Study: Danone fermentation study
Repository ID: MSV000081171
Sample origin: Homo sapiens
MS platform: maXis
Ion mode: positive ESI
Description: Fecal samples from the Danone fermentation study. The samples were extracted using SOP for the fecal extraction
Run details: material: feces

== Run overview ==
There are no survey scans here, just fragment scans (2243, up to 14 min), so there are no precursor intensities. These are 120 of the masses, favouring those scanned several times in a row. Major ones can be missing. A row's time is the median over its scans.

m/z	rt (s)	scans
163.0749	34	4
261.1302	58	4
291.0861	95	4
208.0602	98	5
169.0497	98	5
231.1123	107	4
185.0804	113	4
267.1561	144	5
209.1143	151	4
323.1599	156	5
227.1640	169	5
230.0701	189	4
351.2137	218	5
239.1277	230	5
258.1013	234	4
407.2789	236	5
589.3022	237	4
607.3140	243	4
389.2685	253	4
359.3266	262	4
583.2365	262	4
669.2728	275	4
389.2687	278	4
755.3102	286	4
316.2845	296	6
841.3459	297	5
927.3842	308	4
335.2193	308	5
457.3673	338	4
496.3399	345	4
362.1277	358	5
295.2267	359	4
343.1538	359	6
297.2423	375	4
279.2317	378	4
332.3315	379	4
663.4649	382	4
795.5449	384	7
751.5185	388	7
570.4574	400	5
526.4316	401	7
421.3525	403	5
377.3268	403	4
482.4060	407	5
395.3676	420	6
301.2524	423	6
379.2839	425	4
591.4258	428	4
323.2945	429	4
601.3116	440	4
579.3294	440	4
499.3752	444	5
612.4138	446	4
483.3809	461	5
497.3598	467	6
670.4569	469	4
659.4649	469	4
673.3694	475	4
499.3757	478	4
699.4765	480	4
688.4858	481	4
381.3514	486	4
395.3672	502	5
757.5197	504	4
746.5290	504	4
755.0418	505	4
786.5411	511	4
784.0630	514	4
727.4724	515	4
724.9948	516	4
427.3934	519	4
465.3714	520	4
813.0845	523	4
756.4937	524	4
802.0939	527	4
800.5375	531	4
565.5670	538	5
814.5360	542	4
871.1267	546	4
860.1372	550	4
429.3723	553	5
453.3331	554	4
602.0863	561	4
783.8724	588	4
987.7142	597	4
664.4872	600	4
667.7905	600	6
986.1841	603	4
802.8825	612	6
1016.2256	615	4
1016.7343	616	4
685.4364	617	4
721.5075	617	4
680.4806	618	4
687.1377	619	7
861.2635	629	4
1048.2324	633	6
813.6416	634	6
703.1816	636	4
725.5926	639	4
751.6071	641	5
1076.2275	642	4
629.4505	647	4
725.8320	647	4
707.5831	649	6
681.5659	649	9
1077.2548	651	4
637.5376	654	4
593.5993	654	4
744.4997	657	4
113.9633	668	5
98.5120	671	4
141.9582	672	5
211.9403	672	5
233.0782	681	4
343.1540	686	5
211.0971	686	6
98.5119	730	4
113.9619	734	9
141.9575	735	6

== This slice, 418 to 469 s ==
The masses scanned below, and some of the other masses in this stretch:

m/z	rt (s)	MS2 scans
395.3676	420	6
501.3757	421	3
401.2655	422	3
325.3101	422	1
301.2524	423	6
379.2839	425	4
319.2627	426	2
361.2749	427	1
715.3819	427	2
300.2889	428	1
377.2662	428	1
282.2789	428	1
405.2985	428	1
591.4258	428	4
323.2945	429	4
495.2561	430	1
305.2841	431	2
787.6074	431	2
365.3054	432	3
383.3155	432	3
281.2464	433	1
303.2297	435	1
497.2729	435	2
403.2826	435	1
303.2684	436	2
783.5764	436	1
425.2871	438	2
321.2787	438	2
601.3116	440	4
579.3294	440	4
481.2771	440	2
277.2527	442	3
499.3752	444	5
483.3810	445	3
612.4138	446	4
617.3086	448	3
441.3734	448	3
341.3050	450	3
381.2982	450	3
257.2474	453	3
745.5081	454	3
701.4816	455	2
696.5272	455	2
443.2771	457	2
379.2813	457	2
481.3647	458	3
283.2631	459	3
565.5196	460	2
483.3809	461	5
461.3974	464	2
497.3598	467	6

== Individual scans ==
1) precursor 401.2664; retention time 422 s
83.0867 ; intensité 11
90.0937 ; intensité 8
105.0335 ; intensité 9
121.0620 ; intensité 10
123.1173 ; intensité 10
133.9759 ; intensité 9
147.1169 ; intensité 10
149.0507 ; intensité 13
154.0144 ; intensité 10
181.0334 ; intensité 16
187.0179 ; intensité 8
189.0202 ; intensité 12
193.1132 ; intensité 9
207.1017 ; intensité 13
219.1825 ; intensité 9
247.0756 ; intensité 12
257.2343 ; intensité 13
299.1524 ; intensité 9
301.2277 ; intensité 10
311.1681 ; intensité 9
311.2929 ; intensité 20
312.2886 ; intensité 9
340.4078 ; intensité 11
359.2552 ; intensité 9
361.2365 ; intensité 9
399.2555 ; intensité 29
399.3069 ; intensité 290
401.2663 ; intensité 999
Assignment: Composition C23H38NaO4+; not identified further. Another ion of the same compound would help confirm this.

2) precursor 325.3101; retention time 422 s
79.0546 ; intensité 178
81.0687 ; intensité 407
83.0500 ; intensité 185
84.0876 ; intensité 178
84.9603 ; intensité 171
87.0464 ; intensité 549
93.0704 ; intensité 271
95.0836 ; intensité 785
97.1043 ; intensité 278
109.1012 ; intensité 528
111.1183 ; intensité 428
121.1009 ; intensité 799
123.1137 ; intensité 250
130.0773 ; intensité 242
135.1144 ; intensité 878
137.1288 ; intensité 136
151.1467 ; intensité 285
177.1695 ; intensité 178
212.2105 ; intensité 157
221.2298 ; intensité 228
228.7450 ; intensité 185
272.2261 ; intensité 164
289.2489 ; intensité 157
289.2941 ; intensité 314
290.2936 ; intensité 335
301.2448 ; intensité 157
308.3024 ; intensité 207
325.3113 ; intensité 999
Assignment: Tentative composition C21H41O2+.

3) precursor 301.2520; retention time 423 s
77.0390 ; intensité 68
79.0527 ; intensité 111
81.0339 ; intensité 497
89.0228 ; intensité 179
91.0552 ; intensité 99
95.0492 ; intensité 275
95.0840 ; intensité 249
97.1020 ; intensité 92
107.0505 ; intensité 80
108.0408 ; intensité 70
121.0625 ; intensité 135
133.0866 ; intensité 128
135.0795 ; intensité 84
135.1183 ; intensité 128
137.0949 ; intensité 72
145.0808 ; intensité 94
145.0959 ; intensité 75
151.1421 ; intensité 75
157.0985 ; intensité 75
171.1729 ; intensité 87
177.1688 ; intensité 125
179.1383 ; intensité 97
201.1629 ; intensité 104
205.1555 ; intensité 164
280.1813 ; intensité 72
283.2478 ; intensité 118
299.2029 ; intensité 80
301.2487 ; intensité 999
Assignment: Fragments with one fitting formula: 95.0492 C6H7O+, 89.0228 C3H5O3+, 81.0339 C5H5O+, 77.0390 C6H5+.

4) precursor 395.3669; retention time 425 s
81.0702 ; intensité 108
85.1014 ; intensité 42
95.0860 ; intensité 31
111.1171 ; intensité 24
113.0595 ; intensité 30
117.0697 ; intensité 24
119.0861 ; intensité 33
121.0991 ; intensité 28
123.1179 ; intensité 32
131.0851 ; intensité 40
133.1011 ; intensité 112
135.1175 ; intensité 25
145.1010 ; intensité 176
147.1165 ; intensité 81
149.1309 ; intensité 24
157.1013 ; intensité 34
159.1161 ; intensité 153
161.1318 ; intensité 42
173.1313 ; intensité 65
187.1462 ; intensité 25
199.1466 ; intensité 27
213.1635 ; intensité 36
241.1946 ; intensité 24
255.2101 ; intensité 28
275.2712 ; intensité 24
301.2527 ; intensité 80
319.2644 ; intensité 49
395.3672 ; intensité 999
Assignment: Tentative composition C29H47+. (p = 0.88).
Candidates, with the chance of each: 19% Ikshusterol, CCC(CCC(C)C1CCC2C3C(O)C=C4CC(O)CCC4(C)C3CCC12C)C(C)C as [M+H-2H2O]+ | 4% Stigmast-4-ene-3,6-diol, CCC(CCC(C)C1CCC2C3CC(O)C4=CC(O)CCC4(C)C3CCC12C)C(C)C as [M+H-2H2O]+ | 4% CCC(CCC(C)C1CCC2C3C=CC4=CC=CCC4(C)C3CCC12C)C(C)C as [M+H]+ | 73% none of these
Peak assignments: m/z 81.0702 C6H9+ | m/z 85.1014 C6H13+ | m/z 95.0860 C7H11+ | m/z 111.1171 C8H15+ | m/z 117.0697 C9H9+ | m/z 119.0861 C9H11+ | m/z 131.0851 C10H11+ | m/z 133.1011 C10H13+ | m/z 135.1175 C10H15+ | m/z 145.1010 C11H13+ | m/z 147.1165 C11H15+ | m/z 157.1013 C12H13+ | m/z 159.1161 C12H15+ | m/z 161.1318 C12H17+ | m/z 173.1313 C13H17+ | m/z 213.1635 C16H21+ | m/z 241.1946 C18H25+ | m/z 255.2101 C19H27+ | m/z 395.3672 precursor

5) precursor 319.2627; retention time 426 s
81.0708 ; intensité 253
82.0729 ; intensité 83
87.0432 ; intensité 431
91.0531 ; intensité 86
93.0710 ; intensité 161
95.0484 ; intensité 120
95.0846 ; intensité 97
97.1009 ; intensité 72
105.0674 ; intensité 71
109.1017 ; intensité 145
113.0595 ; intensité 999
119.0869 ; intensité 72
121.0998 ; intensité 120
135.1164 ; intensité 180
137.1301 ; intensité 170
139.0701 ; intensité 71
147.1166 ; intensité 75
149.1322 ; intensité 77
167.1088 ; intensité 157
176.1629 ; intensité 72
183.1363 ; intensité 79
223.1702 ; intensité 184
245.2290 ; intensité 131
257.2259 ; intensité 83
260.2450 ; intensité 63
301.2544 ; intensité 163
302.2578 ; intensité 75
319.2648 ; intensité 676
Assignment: Fragments with one fitting formula: 149.1322 C11H17+, 147.1166 C11H15+, 135.1164 C10H15+, 113.0595 C6H9O2+, 97.1009 C7H13+.

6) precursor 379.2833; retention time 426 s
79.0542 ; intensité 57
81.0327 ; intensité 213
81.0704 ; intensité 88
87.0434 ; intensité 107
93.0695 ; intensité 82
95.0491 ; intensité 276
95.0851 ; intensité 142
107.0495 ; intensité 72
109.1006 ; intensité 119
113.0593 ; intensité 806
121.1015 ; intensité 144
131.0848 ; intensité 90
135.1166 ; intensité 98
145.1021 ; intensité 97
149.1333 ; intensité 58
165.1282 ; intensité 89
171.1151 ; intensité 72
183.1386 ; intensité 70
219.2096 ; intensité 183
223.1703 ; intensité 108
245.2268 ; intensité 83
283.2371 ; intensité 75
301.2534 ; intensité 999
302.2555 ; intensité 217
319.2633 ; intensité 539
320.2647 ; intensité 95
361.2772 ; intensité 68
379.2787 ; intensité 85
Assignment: Composition C23H39O4+; not identified further. (p = 1.00).
Peak assignments: m/z 79.0542 C6H7+ | m/z 81.0327 C5H5O+ | m/z 81.0704 C6H9+ | m/z 87.0434 C4H7O2+ | m/z 93.0695 C7H9+ | m/z 95.0491 C6H7O+ | m/z 95.0851 C7H11+ | m/z 107.0495 C7H7O+ | m/z 109.1006 C8H13+ | m/z 113.0593 C6H9O2+ | m/z 121.1015 C9H13+ | m/z 131.0848 C10H11+ | m/z 135.1166 C10H15+ | m/z 183.1386 C11H19O2+ | m/z 219.2096 C16H27+ | m/z 245.2268 C18H29+ | m/z 319.2633 C21H35O2+ (loss of C2H4O2)

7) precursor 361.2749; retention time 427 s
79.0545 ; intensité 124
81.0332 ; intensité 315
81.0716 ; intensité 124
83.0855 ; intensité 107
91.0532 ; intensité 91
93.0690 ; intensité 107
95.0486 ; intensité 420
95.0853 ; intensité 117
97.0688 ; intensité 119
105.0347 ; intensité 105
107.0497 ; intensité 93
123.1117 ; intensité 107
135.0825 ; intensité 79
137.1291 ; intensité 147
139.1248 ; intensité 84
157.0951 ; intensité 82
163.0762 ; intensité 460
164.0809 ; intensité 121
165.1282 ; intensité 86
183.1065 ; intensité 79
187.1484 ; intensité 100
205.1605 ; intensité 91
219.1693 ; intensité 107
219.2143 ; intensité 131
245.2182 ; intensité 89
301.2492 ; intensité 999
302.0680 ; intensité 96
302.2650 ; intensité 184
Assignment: Composition C23H37O3+; not identified further. A better scan would help confirm this.

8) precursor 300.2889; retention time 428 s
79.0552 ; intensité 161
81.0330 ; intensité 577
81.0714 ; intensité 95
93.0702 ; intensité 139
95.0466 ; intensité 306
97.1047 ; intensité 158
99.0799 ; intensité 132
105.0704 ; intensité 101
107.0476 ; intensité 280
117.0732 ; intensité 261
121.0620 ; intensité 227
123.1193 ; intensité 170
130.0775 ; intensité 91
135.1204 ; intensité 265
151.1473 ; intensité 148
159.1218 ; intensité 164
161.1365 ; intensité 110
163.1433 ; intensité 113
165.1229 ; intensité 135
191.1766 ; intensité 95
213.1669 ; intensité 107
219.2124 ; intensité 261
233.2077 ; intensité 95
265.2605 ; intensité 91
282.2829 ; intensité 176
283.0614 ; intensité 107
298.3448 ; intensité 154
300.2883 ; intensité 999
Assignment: Tentative composition C18H38NO2+. Some main peaks are unassigned, so the spectrum may be mixed.

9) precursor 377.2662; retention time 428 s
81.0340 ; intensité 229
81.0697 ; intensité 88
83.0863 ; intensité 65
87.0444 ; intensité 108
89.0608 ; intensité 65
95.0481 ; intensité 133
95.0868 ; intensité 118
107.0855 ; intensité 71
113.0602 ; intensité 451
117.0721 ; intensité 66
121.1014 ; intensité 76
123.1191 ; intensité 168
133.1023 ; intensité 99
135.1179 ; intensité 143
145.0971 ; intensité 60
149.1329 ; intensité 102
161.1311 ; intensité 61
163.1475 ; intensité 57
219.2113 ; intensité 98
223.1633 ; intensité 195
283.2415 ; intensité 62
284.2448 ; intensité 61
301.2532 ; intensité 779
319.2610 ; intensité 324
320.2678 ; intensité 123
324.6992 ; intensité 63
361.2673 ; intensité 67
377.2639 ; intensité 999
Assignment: Tentative composition C21H38NaO4+. A better scan would help confirm this. (p = 0.80).
Peak assignments: m/z 81.0340 C5H5O+ | m/z 81.0697 C6H9+ | m/z 83.0863 C6H11+ | m/z 87.0444 C4H7O2+ | m/z 95.0481 C6H7O+ | m/z 107.0855 C8H11+ | m/z 113.0602 C6H9O2+ | m/z 121.1014 C9H13+ | m/z 149.1329 C11H17+ | m/z 163.1475 C12H19+ | m/z 219.2113 C16H27+ | m/z 283.2415 C21H31+ | m/z 301.2532 C21H33O+ | m/z 319.2610 C19H36NaO2+ (loss of C2H2O2) | m/z 377.2639 precursor

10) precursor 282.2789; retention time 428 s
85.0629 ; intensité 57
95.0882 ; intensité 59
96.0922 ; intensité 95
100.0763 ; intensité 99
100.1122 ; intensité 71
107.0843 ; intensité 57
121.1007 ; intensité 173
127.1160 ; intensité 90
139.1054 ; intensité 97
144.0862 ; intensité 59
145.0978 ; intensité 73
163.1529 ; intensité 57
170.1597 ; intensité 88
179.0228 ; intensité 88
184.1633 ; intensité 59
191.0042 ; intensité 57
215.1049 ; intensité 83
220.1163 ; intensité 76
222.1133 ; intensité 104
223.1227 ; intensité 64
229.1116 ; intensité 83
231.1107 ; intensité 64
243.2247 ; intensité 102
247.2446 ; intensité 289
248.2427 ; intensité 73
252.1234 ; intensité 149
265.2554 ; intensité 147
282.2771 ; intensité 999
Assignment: Fragments with one fitting formula: 100.1122 C6H14N+.

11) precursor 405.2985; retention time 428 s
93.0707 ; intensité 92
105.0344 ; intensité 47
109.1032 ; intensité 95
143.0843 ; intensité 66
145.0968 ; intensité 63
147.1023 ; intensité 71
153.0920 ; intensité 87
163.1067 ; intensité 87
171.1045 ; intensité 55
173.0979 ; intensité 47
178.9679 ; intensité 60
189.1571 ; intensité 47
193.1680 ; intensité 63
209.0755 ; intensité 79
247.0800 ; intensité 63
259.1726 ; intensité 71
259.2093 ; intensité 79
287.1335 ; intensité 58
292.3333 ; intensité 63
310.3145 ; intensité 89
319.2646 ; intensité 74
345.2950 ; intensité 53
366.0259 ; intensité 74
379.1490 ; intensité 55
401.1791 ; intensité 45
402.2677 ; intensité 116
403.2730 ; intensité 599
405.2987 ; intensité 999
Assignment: Composition C23H42NaO4+; not identified further. Another ion of the same compound would help confirm this.

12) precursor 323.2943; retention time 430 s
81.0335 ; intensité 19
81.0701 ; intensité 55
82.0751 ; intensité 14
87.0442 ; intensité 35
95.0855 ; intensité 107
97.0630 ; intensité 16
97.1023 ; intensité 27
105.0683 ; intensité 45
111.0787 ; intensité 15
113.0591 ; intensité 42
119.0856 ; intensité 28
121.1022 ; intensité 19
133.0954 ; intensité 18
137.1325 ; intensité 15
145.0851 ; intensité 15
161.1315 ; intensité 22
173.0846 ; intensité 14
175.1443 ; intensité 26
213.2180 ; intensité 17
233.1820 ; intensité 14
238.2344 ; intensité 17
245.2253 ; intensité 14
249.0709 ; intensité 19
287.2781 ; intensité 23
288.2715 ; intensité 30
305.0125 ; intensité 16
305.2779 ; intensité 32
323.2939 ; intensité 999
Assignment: Composition C21H39O2+; not identified further.

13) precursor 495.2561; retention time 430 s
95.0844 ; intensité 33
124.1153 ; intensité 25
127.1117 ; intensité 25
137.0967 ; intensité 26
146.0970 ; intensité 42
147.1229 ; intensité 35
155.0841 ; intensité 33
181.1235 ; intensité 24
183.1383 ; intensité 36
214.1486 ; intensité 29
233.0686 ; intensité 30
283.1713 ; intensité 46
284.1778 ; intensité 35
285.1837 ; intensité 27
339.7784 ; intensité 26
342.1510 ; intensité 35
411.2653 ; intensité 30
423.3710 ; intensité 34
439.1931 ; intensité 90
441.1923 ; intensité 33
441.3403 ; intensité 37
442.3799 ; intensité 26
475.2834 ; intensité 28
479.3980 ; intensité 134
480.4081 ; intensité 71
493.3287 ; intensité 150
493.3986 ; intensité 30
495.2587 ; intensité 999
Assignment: Losses from the precursor: C4H8 to 439.1931. Fragments with one fitting formula: 127.1117 C8H15O+.

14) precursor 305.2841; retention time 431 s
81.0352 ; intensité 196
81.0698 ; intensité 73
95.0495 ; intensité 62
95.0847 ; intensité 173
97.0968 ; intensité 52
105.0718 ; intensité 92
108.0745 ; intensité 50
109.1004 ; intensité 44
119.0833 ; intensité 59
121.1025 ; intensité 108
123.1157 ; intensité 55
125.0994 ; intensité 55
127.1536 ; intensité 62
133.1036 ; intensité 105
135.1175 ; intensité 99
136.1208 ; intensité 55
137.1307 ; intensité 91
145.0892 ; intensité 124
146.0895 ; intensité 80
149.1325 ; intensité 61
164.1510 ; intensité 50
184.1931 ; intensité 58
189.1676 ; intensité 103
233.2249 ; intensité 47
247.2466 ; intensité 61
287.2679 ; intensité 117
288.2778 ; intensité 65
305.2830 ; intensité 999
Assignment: Tentative composition C21H37O+.

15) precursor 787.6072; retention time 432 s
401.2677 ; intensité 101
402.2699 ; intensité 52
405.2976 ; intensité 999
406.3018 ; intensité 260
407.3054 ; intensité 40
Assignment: C46H84NaO8+; most likely C23H42O4 as [2M+Na]+. No structure assigned. Another ion of the same compound would help confirm this. (p = 0.74).
Peak assignments: m/z 401.2677 C25H37O4+ | m/z 405.2976 C23H42NaO4+

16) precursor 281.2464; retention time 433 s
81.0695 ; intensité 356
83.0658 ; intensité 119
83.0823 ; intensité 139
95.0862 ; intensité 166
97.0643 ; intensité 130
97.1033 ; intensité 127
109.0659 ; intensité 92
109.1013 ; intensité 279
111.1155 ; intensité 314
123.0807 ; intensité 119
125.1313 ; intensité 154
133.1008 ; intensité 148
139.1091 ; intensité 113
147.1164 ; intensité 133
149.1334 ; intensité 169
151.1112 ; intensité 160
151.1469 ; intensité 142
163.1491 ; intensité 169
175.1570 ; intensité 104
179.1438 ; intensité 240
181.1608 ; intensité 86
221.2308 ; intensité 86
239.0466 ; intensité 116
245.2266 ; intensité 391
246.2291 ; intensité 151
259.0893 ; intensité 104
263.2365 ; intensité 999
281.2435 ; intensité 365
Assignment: Tentative composition C18H33O2+. A better scan would help confirm this. (p = 0.87).
Peak assignments: m/z 81.0695 C6H9+ | m/z 95.0862 C7H11+ | m/z 97.0643 C6H9O+ | m/z 109.1013 C8H13+ | m/z 123.0807 C8H11O+ | m/z 133.1008 C10H13+ | m/z 147.1164 C11H15+ | m/z 151.1112 C10H15O+ | m/z 245.2266 C18H29+ (loss of 2 H2O) | m/z 263.2365 C18H31O+ (loss of H2O)

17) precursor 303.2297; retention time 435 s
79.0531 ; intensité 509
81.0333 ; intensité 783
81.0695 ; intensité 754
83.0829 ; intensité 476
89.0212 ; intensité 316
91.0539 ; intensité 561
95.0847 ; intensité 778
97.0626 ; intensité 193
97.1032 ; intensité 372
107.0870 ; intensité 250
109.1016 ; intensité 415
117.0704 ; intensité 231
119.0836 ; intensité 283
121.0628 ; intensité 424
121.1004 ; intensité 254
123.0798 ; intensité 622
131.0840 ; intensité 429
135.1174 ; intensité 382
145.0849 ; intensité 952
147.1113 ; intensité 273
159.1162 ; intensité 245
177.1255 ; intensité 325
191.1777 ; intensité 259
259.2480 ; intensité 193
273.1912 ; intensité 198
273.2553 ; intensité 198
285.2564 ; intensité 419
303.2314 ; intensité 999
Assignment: C18H32NaO2+; most likely C18H32O2 as [M+Na]+. No structure assigned. A better scan would help confirm this. (p = 0.74).
Peak assignments: m/z 79.0531 C6H7+ | m/z 81.0333 C5H5O+ | m/z 81.0695 C6H9+ | m/z 91.0539 C7H7+ | m/z 95.0847 C7H11+ | m/z 97.0626 C4H10NaO+ | m/z 109.1016 C8H13+ | m/z 117.0704 C9H9+ | m/z 121.0628 C6H10NaO+ | m/z 121.1004 C9H13+ | m/z 123.0798 C8H11O+ | m/z 135.1174 C10H15+ | m/z 159.1162 C12H15+ | m/z 177.1255 C10H18NaO+ | m/z 303.2314 precursor

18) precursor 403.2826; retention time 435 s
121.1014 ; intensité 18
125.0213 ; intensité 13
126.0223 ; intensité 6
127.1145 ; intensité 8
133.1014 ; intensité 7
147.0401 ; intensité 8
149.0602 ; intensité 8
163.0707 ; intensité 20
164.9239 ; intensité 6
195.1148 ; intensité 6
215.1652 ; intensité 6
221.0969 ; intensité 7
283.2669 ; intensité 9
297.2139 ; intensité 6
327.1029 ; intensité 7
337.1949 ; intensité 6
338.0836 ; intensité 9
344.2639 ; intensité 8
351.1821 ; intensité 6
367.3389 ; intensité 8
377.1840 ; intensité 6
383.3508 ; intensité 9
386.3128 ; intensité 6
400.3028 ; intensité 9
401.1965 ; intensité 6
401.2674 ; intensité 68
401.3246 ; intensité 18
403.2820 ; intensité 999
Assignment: Tentative composition C23H40NaO4+. A better scan would help confirm this.

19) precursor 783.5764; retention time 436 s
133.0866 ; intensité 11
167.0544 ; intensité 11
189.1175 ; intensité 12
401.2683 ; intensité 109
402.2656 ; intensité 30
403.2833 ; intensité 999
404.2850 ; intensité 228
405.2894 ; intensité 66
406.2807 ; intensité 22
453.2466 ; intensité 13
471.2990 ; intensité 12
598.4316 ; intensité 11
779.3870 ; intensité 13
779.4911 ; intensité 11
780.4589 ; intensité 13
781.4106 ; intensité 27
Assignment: Tentative composition C48H79O8+. A better scan would help confirm this. (p = 0.72).
Peak assignments: m/z 401.2683 C25H37O4+ | m/z 403.2833 C25H39O4+

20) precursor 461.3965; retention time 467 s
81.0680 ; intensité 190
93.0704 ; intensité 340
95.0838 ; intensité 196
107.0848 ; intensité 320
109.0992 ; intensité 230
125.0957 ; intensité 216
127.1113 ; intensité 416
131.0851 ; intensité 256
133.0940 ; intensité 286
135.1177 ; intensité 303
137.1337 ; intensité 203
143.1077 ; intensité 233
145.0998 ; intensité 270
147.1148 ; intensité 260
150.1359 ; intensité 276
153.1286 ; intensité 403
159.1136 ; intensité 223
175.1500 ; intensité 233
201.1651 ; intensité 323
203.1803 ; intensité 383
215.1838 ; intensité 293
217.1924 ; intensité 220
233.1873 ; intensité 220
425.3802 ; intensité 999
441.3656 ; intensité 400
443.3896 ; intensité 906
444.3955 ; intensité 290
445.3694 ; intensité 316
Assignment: Fragments with one fitting formula: 131.0851 C10H11+, 127.1113 C8H15O+, 125.0957 C8H13O+.

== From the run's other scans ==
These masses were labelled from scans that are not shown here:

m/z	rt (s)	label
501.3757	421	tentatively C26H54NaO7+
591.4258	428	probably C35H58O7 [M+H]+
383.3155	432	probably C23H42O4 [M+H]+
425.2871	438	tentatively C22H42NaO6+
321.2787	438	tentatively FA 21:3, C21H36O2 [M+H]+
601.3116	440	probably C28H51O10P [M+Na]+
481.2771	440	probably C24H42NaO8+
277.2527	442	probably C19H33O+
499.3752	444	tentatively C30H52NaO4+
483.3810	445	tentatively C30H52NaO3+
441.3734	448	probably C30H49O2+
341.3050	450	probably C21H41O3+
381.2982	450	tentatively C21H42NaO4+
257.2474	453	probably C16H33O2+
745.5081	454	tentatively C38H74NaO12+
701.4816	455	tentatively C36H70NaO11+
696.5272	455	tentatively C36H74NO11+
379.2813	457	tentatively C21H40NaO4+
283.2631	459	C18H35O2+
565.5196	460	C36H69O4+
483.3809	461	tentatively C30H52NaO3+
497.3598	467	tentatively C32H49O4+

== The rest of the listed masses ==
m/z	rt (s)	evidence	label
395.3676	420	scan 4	tentatively C29H47+
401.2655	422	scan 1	probably C23H38NaO4+
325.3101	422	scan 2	tentatively C21H41O2+
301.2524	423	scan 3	no label
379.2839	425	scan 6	C23H39O4+
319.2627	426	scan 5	no label
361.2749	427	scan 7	probably C23H37O3+
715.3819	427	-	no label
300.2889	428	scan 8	tentatively C18H38NO2+ (the spectrum may be mixed)
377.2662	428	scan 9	tentatively C21H38NaO4+
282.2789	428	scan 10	no label
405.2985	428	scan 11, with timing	probably [M+Na]+ of the molecule that gives 383.3155 (C23H42O4)
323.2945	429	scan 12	probably C21H39O2+
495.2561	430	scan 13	no label
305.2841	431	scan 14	tentatively C21H37O+
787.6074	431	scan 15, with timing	probably [2M+Na]+ of the molecule that gives 383.3155 (C23H42O4)
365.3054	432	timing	probably [M+H-H2O]+ of the molecule that gives 383.3155 (C23H42O4)
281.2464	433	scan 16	tentatively C18H33O2+
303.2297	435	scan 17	probably C18H32O2 [M+Na]+
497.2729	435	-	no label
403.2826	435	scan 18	tentatively C23H40NaO4+
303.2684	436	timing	probably [M+H-H2O]+ of the molecule that gives 321.2787 (tentatively FA 21:3)
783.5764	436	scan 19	tentatively C48H79O8+
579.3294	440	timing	probably [M+H]+ of the molecule that gives 601.3116 (C28H51O10P)
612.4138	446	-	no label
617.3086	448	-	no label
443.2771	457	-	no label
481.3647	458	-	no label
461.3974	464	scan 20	no label

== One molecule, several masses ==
- At 432 s, 4 masses probably come from one molecule, C23H42O4: 383.3155 [M+H]+, 405.2985 [M+Na]+, 365.3054 [M+H-H2O]+ and 787.6074 [2M+Na]+.
- At 438 s, 2 masses probably come from one molecule, tentatively FA 21:3 (C21H36O2): 321.2787 [M+H]+ and 303.2684 [M+H-H2O]+.
- At 440 s, 2 masses probably come from one molecule, C28H51O10P: 601.3116 [M+Na]+ and 579.3294 [M+H]+.